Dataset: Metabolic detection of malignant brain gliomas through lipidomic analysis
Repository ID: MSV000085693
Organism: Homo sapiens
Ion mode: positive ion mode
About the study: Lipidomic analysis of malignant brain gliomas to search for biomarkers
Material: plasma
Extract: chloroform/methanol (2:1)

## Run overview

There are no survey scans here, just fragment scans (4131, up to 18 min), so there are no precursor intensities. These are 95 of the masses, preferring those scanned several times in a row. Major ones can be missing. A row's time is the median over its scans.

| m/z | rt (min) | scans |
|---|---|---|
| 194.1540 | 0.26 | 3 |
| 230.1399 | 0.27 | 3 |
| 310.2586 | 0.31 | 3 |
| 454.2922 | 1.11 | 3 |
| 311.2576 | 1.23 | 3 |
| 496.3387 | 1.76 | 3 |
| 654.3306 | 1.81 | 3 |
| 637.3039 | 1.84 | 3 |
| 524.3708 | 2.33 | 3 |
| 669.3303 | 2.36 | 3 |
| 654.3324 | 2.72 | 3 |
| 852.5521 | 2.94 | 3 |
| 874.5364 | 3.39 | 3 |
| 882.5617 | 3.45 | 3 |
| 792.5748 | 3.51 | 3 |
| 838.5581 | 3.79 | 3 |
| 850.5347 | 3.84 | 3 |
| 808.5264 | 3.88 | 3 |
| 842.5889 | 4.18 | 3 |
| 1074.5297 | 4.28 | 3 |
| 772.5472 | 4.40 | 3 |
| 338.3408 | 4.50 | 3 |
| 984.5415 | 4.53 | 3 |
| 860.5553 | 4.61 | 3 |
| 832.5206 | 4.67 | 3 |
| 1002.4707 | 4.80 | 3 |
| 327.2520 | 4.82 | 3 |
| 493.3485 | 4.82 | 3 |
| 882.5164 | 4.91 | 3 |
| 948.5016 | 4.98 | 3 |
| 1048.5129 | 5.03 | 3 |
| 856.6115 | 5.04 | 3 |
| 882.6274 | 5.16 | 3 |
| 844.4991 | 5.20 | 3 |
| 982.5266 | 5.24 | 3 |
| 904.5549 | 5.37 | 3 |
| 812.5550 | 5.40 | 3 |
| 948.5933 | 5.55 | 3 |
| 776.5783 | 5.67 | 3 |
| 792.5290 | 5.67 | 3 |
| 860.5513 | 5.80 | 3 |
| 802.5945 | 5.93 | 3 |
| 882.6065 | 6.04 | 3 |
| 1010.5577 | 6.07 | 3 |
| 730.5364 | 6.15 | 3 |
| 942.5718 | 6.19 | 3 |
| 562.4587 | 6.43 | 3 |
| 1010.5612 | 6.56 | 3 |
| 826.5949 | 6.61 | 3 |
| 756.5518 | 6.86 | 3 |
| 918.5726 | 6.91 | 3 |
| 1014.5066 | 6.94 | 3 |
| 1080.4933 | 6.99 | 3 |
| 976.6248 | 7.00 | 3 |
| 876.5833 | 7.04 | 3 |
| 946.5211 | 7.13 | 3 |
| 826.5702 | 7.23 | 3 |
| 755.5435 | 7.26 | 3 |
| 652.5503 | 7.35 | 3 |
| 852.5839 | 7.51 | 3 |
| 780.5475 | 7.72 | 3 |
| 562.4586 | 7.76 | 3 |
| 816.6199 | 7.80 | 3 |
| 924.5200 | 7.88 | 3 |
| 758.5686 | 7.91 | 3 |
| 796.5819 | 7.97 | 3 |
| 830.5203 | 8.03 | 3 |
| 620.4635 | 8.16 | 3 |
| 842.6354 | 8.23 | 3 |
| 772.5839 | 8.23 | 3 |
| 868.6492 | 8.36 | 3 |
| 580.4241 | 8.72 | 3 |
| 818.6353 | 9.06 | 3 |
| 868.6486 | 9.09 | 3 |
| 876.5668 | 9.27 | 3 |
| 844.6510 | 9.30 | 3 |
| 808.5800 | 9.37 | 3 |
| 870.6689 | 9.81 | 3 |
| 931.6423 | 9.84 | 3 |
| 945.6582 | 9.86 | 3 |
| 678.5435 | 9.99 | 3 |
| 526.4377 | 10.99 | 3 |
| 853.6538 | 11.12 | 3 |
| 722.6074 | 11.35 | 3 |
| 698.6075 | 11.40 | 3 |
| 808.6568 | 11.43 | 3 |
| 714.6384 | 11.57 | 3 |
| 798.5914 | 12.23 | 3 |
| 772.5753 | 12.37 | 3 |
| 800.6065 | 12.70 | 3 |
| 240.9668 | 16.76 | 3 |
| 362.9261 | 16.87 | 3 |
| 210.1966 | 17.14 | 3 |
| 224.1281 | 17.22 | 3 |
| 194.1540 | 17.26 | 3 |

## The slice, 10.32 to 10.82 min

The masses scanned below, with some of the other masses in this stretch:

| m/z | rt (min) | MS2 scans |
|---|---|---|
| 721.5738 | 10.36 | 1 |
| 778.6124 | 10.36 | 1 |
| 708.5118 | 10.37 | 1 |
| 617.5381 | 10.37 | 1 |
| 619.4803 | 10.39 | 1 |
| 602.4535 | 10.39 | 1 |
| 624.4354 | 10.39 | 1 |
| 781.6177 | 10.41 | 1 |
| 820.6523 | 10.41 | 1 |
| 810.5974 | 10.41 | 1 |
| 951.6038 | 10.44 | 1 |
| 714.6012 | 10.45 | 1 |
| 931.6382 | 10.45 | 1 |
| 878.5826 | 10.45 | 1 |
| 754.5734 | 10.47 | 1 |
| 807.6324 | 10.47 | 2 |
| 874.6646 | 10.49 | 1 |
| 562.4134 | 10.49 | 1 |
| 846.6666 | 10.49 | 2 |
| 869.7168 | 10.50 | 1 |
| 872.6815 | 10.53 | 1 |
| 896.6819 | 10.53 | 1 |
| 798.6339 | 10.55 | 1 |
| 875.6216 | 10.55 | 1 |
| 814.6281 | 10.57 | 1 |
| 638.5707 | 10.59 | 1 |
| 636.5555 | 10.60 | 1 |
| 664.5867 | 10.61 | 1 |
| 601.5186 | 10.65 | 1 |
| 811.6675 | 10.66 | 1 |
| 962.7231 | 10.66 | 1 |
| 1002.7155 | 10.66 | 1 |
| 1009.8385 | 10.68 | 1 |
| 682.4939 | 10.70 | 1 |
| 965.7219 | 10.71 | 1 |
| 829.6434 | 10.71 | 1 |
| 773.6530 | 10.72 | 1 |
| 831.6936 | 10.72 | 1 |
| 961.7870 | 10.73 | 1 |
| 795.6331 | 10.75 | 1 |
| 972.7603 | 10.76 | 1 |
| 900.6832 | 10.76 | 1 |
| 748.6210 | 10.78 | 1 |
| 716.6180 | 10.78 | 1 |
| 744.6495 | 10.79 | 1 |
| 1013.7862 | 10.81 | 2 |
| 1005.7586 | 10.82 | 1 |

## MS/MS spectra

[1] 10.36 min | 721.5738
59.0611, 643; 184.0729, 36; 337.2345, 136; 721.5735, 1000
Ion formula probably C47H77O5+. Another ion of the same compound would help confirm this.

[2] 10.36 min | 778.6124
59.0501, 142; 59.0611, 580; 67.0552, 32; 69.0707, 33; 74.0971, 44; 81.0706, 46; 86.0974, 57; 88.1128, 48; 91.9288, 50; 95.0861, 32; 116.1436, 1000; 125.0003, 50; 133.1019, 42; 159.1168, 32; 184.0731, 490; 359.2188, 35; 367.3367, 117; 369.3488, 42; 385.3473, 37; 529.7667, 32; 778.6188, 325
By mass alone: 116.1436 C7H18N+, 86.0974 C5H12N+, 59.0611 C2H7N2+, 59.0501 C3H7O+.

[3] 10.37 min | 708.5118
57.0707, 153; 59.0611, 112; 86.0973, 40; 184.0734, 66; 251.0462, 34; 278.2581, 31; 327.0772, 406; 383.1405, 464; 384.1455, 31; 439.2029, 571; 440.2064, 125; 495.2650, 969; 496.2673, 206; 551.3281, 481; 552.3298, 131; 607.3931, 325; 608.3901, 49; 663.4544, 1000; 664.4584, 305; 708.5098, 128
Losses from the precursor: C2H7N to 663.4544. By mass alone: 59.0611 C2H7N2+, 57.0707 C4H9+.

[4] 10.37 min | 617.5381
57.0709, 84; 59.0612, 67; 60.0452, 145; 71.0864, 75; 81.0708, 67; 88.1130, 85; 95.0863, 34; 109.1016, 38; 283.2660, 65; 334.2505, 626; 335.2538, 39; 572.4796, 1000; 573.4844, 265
By mass alone: 88.1130 C5H14N+, 81.0708 C6H9+, 71.0864 C5H11+, 60.0452 C2H6NO+, 59.0612 C2H7N2+, 57.0709 C4H9+.

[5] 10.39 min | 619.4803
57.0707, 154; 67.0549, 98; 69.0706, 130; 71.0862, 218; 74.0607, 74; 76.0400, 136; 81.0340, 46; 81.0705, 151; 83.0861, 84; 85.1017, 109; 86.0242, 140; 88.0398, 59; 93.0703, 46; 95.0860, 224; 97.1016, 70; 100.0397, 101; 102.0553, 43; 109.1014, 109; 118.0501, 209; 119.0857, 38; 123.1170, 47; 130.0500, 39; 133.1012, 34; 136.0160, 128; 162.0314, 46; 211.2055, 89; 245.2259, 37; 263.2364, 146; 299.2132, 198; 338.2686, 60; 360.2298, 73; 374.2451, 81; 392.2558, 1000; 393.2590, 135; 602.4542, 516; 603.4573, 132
Candidate ion formulas, none certain: C35H63N4O5+ 0.37. Losses from the precursor: NH3 to 602.4542. By mass alone: 118.0501 C4H8NO3+, 109.1014 C8H13+, 100.0397 C4H6NO2+, 97.1016 C7H13+, 95.0860 C7H11+, 88.0398 C3H6NO2+, 86.0242 C3H4NO2+, 85.1017 C6H13+, 83.0861 C6H11+, 81.0705 C6H9+, 76.0400 C2H6NO2+, 74.0607 C3H8NO+, 71.0862 C5H11+, 69.0706 C5H9+, 67.0549 C5H7+, 57.0707 C4H9+.

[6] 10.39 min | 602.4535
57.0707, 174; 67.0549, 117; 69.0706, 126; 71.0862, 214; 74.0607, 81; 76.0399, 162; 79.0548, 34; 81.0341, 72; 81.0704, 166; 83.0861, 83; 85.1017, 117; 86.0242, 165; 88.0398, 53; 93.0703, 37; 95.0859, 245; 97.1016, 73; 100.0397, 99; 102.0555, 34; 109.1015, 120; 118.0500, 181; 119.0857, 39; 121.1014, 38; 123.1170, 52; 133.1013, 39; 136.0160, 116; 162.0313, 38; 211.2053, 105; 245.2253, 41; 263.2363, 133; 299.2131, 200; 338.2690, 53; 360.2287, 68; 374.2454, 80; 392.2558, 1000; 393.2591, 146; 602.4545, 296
Candidate ion formulas, none certain: C33H65NO6P+ 0.58. Assuming C33H65NO6P+: fragment formulas: 392.2558 C19H39NO5P+, 374.2454 C19H37NO4P+, 360.2287 C18H35NO4P+, 338.2690 C20H36NO3+, 263.2363 C18H31O+, 211.2053 C14H27O+, 136.0160 C3H7NO3P+, 123.1170 C9H15+, 118.0500 C4H8NO3+, 109.1015 C8H13+, 100.0397 C4H6NO2+, 97.1016 C7H13+, 95.0859 C7H11+, 88.0398 C3H6NO2+, 86.0242 C3H4NO2+, 85.1017 C6H13+, 83.0861 C6H11+, 81.0704 C6H9+, 81.0341 C5H5O+, 76.0399 C2H6NO2+, 74.0607 C3H8NO+, 71.0862 C5H11+, 69.0706 C5H9+, 67.0549 C5H7+, 57.0707 C4H9+.

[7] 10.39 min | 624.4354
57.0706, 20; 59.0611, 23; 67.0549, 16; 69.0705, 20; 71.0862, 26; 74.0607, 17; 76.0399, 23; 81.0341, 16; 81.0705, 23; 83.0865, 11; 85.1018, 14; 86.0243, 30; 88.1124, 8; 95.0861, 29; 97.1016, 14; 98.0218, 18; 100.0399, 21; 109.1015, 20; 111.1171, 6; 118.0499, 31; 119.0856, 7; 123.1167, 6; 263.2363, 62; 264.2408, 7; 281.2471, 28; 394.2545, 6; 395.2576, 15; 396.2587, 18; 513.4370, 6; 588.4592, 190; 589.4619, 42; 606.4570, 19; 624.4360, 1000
Ion formula probably C34H64ClNNaO5+. (p = 0.52).
Peak formulas, by exact mass:
  624.4360: C34H64ClNNaO5+ precursor
  588.4592: C34H63NNaO5+ (HCl lost)
  395.2576: C20H40ClO5+
  118.0499: C4H8NO3+
  109.1015: C8H13+
  100.0399: C4H6NO2+
  98.0218: C2H5NNaO2+
  97.1016: C7H13+
  95.0861: C7H11+
  88.1124: C5H14N+
  86.0243: C3H4NO2+
  85.1018: C6H13+
  83.0865: C6H11+
  81.0705: C6H9+
  81.0341: C5H5O+
  76.0399: C2H6NO2+
  74.0607: C3H8NO+
  71.0862: C5H11+
  69.0705: C5H9+
  67.0549: C5H7+
  57.0706: C4H9+

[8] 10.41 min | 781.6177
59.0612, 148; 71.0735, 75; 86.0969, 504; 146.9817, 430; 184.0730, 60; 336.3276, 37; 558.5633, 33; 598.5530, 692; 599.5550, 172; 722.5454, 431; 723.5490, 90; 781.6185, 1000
Lipid SM 38:1;O2 (C43H87N2O6P, [M+Na]+); chains and positions are not fixed. (p = 0.92).
Peak formulas, by exact mass:
  781.6185: C43H87N2NaO6P+ precursor
  722.5454: C40H78NNaO6P+ (C3H9N lost)
  336.3276: C22H42NO+
  146.9817: C2H5NaO4P+
  86.0969: C5H12N+
  59.0612: C2H7N2+

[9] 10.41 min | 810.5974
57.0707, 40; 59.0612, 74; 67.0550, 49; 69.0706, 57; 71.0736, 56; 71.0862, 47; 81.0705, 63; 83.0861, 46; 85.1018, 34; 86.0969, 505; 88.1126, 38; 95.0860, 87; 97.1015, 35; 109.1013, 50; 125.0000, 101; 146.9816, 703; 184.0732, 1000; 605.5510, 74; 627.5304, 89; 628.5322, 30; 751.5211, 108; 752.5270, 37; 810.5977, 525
Ion formula probably C46H85NO8P+. (p = 0.89). Likely class: Glycerophospholipids. This scan alone may not settle the call.
Peak formulas, by exact mass:
  810.5977: C46H85NO8P+ precursor
  605.5510: C39H73O4+
  125.0000: C2H6O4P+
  109.1013: C8H13+
  95.0860: C7H11+
  86.0969: C5H12N+
  83.0861: C6H11+
  81.0705: C6H9+
  71.0862: C5H11+
  69.0706: C5H9+
  67.0550: C5H7+
  57.0707: C4H9+

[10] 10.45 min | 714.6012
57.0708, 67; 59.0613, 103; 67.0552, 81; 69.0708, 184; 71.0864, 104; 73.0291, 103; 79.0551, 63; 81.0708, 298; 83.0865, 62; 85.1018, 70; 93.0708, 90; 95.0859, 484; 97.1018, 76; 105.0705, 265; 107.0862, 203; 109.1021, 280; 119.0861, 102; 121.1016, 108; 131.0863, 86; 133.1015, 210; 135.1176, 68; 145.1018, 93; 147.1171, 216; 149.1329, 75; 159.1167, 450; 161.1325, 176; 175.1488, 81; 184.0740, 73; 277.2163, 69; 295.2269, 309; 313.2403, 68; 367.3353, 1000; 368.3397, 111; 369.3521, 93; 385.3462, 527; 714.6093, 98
Likely formula C45H76O5 ([M+NH4]+, ion C45H80NO5+). (p = 0.80). Likely class: Steroids and steroid derivatives.
Peak formulas, by exact mass:
  714.6093: C45H80NO5+ precursor
  385.3462: C27H45O+
  369.3521: C27H45+
  367.3353: C27H43+
  295.2269: C18H31O3+
  277.2163: C18H29O2+
  175.1488: C13H19+
  161.1325: C12H17+
  159.1167: C12H15+
  149.1329: C11H17+
  147.1171: C11H15+
  145.1018: C11H13+
  135.1176: C10H15+
  133.1015: C10H13+
  131.0863: C10H11+
  121.1016: C9H13+
  119.0861: C9H11+
  109.1021: C8H13+
  107.0862: C8H11+
  105.0705: C8H9+
  97.1018: C7H13+
  95.0859: C7H11+
  93.0708: C7H9+
  85.1018: C6H13+
  83.0865: C6H11+
  81.0708: C6H9+
  79.0551: C6H7+
  73.0291: C3H5O2+
  71.0864: C5H11+
  69.0708: C5H9+
  67.0552: C5H7+
  57.0708: C4H9+

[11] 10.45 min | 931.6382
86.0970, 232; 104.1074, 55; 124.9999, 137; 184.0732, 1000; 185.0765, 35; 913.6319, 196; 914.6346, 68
Losses from the precursor: H2O to 913.6319. By mass alone: 104.1074 C5H14NO+, 86.0970 C5H12N+.

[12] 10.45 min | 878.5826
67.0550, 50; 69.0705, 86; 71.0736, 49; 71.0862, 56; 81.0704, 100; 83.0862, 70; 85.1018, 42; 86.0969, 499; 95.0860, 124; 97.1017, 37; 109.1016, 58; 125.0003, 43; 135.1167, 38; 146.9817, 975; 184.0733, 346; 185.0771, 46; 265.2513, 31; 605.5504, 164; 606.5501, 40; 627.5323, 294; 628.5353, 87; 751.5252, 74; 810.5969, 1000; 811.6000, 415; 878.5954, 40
Ion formula probably C47H86NNaO10P+. Another ion of the same compound would help confirm this. (p = 0.57).
Peak formulas, by exact mass:
  878.5954: C47H86NNaO10P+ precursor
  146.9817: C2H5NaO4P+
  109.1016: C8H13+
  95.0860: C7H11+
  86.0969: C5H12N+
  85.1018: C6H13+
  83.0862: C6H11+
  81.0704: C6H9+
  71.0862: C5H11+
  69.0705: C5H9+
  67.0550: C5H7+

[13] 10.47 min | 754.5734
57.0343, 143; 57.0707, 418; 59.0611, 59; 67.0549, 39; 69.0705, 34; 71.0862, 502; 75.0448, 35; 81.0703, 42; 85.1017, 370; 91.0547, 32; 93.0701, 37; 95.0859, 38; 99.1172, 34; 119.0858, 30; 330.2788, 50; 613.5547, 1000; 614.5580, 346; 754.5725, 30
Ion formula probably C43H81NO7P+. (p = 0.88). Likely class: Glycerophospholipids.
Peak formulas, by exact mass:
  754.5725: C43H81NO7P+ precursor
  613.5547: C41H73O3+
  330.2788: C22H36NO+
  85.1017: C6H13+
  81.0703: C6H9+
  71.0862: C5H11+
  57.0707: C4H9+
  57.0343: C3H5O+

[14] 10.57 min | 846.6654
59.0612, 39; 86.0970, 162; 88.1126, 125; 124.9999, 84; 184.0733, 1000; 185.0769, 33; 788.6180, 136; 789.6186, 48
By mass alone: 88.1126 C5H14N+, 86.0970 C5H12N+.

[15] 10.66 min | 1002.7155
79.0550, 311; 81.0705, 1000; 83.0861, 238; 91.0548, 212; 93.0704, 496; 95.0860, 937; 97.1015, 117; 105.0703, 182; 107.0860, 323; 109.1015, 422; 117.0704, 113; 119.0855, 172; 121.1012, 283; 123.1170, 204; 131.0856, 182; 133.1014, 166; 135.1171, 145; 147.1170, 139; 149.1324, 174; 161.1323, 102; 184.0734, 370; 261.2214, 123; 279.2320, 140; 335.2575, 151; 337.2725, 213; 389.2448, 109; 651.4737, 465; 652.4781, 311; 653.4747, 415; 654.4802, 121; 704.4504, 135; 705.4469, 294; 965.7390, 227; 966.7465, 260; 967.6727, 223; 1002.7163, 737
Losses from the precursor: HCl to 966.7465. By mass alone: 161.1323 C12H17+, 149.1324 C11H17+, 147.1170 C11H15+, 135.1171 C10H15+, 133.1014 C10H13+, 131.0856 C10H11+, 123.1170 C9H15+, 121.1012 C9H13+, 119.0855 C9H11+, 117.0704 C9H9+, 109.1015 C8H13+, 107.0860 C8H11+, 105.0703 C8H9+, 97.1015 C7H13+, 95.0860 C7H11+, 93.0704 C7H9+, 91.0548 C7H7+, 83.0861 C6H11+, 81.0705 C6H9+, 79.0550 C6H7+. Commonly read as 91.0548 (benzyl or tropylium), though other structures fit.

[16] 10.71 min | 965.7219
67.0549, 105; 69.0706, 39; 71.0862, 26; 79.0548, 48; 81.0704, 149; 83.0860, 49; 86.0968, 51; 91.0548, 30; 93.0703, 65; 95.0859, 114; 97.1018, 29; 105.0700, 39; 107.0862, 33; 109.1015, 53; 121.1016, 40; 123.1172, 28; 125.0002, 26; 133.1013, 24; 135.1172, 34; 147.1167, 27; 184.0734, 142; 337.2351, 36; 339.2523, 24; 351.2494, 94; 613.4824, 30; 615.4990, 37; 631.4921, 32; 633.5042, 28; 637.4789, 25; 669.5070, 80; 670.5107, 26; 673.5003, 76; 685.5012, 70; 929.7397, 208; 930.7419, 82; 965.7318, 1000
By mass alone: 147.1167 C11H15+, 135.1172 C10H15+, 133.1013 C10H13+, 123.1172 C9H15+, 121.1016 C9H13+, 109.1015 C8H13+, 107.0862 C8H11+, 105.0700 C8H9+, 97.1018 C7H13+, 95.0859 C7H11+, 93.0703 C7H9+, 91.0548 C7H7+, 86.0968 C5H12N+, 83.0860 C6H11+, 81.0704 C6H9+, 79.0548 C6H7+, 71.0862 C5H11+, 69.0706 C5H9+, 67.0549 C5H7+.

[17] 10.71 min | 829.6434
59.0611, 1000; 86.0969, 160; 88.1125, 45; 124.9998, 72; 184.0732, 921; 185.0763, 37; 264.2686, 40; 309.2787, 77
Ion formula probably C46H90N2O8P+. Another ion of the same compound would help confirm this. (p = 0.73).
Peak formulas, by exact mass:
  309.2787: C20H37O2+
  124.9998: C2H6O4P+
  88.1125: C5H14N+
  86.0969: C5H12N+
  59.0611: C2H7N2+

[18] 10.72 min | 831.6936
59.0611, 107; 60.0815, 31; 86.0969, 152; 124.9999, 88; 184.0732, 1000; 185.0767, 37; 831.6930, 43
Ion formula C47H96N2O7P+; adduct and structure open. Another ion of the same compound would help confirm this. (p = 0.92).
Peak formulas, by exact mass:
  831.6930: C47H96N2O7P+ precursor
  124.9999: C2H6O4P+
  86.0969: C5H12N+
  59.0611: C2H7N2+

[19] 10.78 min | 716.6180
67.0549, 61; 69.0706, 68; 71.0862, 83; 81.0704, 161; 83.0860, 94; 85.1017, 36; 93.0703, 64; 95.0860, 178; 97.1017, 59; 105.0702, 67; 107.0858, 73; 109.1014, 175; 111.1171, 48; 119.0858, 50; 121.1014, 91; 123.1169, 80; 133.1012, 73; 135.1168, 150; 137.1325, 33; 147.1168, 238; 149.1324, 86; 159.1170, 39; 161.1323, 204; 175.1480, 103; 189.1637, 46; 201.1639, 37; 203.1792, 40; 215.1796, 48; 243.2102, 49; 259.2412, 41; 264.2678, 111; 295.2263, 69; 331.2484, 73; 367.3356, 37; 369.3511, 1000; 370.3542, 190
Ion formula C45H82NO5+; adduct and structure open. Another ion of the same compound would help confirm this. (p = 0.94).
Peak formulas, by exact mass:
  369.3511: C27H45+
  331.2484: C18H35O5+
  295.2263: C18H31O3+
  264.2678: C18H34N+
  259.2412: C19H31+
  243.2102: C18H27+
  215.1796: C16H23+
  189.1637: C14H21+
  175.1480: C13H19+
  161.1323: C12H17+
  149.1324: C11H17+
  147.1168: C11H15+
  135.1168: C10H15+
  133.1012: C10H13+
  123.1169: C9H15+
  121.1014: C9H13+
  119.0858: C9H11+
  111.1171: C8H15+
  109.1014: C8H13+
  107.0858: C8H11+
  105.0702: C8H9+
  97.1017: C7H13+
  95.0860: C7H11+
  93.0703: C7H9+
  83.0860: C6H11+
  81.0704: C6H9+
  71.0862: C5H11+
  69.0706: C5H9+
  67.0549: C5H7+

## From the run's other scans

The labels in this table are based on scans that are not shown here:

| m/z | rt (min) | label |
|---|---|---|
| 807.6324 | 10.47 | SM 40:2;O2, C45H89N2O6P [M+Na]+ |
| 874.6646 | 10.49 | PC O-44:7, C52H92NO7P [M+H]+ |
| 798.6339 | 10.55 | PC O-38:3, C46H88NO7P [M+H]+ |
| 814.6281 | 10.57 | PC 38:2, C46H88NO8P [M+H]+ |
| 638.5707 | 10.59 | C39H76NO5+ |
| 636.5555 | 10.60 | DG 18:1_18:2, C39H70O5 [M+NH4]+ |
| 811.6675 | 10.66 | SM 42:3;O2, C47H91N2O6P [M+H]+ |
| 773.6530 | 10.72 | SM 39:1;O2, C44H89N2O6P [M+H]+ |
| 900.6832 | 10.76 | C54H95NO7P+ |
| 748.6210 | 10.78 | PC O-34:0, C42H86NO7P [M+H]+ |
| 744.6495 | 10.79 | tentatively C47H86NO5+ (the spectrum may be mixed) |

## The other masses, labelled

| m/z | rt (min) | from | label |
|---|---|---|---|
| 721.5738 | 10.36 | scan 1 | tentatively C47H77O5+ |
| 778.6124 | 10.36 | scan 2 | unlabelled |
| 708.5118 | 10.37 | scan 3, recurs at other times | unlabelled (perhaps background, or a peak's tail) |
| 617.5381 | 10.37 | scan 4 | unlabelled |
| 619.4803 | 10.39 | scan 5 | unlabelled |
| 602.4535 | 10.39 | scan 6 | unlabelled |
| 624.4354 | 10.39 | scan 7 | tentatively C34H64ClNNaO5+ |
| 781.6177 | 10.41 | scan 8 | SM 38:1;O2, C43H87N2O6P [M+Na]+ |
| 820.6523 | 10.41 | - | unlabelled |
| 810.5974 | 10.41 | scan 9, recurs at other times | tentatively C46H85NO8P+ (perhaps background, or a peak's tail) |
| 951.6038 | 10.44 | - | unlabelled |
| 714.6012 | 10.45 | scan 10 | probably C45H76O5 [M+NH4]+ |
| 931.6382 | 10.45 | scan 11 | unlabelled |
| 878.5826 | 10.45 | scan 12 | tentatively C47H86NNaO10P+ |
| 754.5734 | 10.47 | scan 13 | tentatively C43H81NO7P+ |
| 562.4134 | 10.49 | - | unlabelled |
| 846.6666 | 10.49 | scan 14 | unlabelled |
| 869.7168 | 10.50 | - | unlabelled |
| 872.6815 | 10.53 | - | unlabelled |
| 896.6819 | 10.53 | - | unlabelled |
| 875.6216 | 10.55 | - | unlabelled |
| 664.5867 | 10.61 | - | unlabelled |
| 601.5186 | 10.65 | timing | probably [M+H-H2O]+ of the molecule that gives 636.5555 (DG 18:1_18:2) |
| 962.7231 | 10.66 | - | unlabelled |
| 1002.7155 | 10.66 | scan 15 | unlabelled |
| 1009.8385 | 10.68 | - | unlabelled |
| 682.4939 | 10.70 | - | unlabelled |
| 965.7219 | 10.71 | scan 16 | unlabelled |
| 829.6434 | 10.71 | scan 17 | tentatively C46H90N2O8P+ |
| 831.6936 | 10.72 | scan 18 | probably C47H96N2O7P+ |
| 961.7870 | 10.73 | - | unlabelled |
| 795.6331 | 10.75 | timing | probably [M+Na]+ of the molecule that gives 773.6530 (SM 39:1;O2) |
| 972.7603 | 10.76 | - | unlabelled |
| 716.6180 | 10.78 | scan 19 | probably C45H82NO5+ |
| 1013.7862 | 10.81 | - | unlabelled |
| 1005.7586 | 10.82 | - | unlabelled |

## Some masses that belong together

- At 10.60 min, 2 masses probably come from one molecule, DG 18:1_18:2 (C39H70O5): 636.5555 [M+NH4]+ and 601.5186 [M+H-H2O]+.
- At 10.72 min, 2 masses probably come from one molecule, SM 39:1;O2 (C44H89N2O6P): 773.6530 [M+H]+ and 795.6331 [M+Na]+.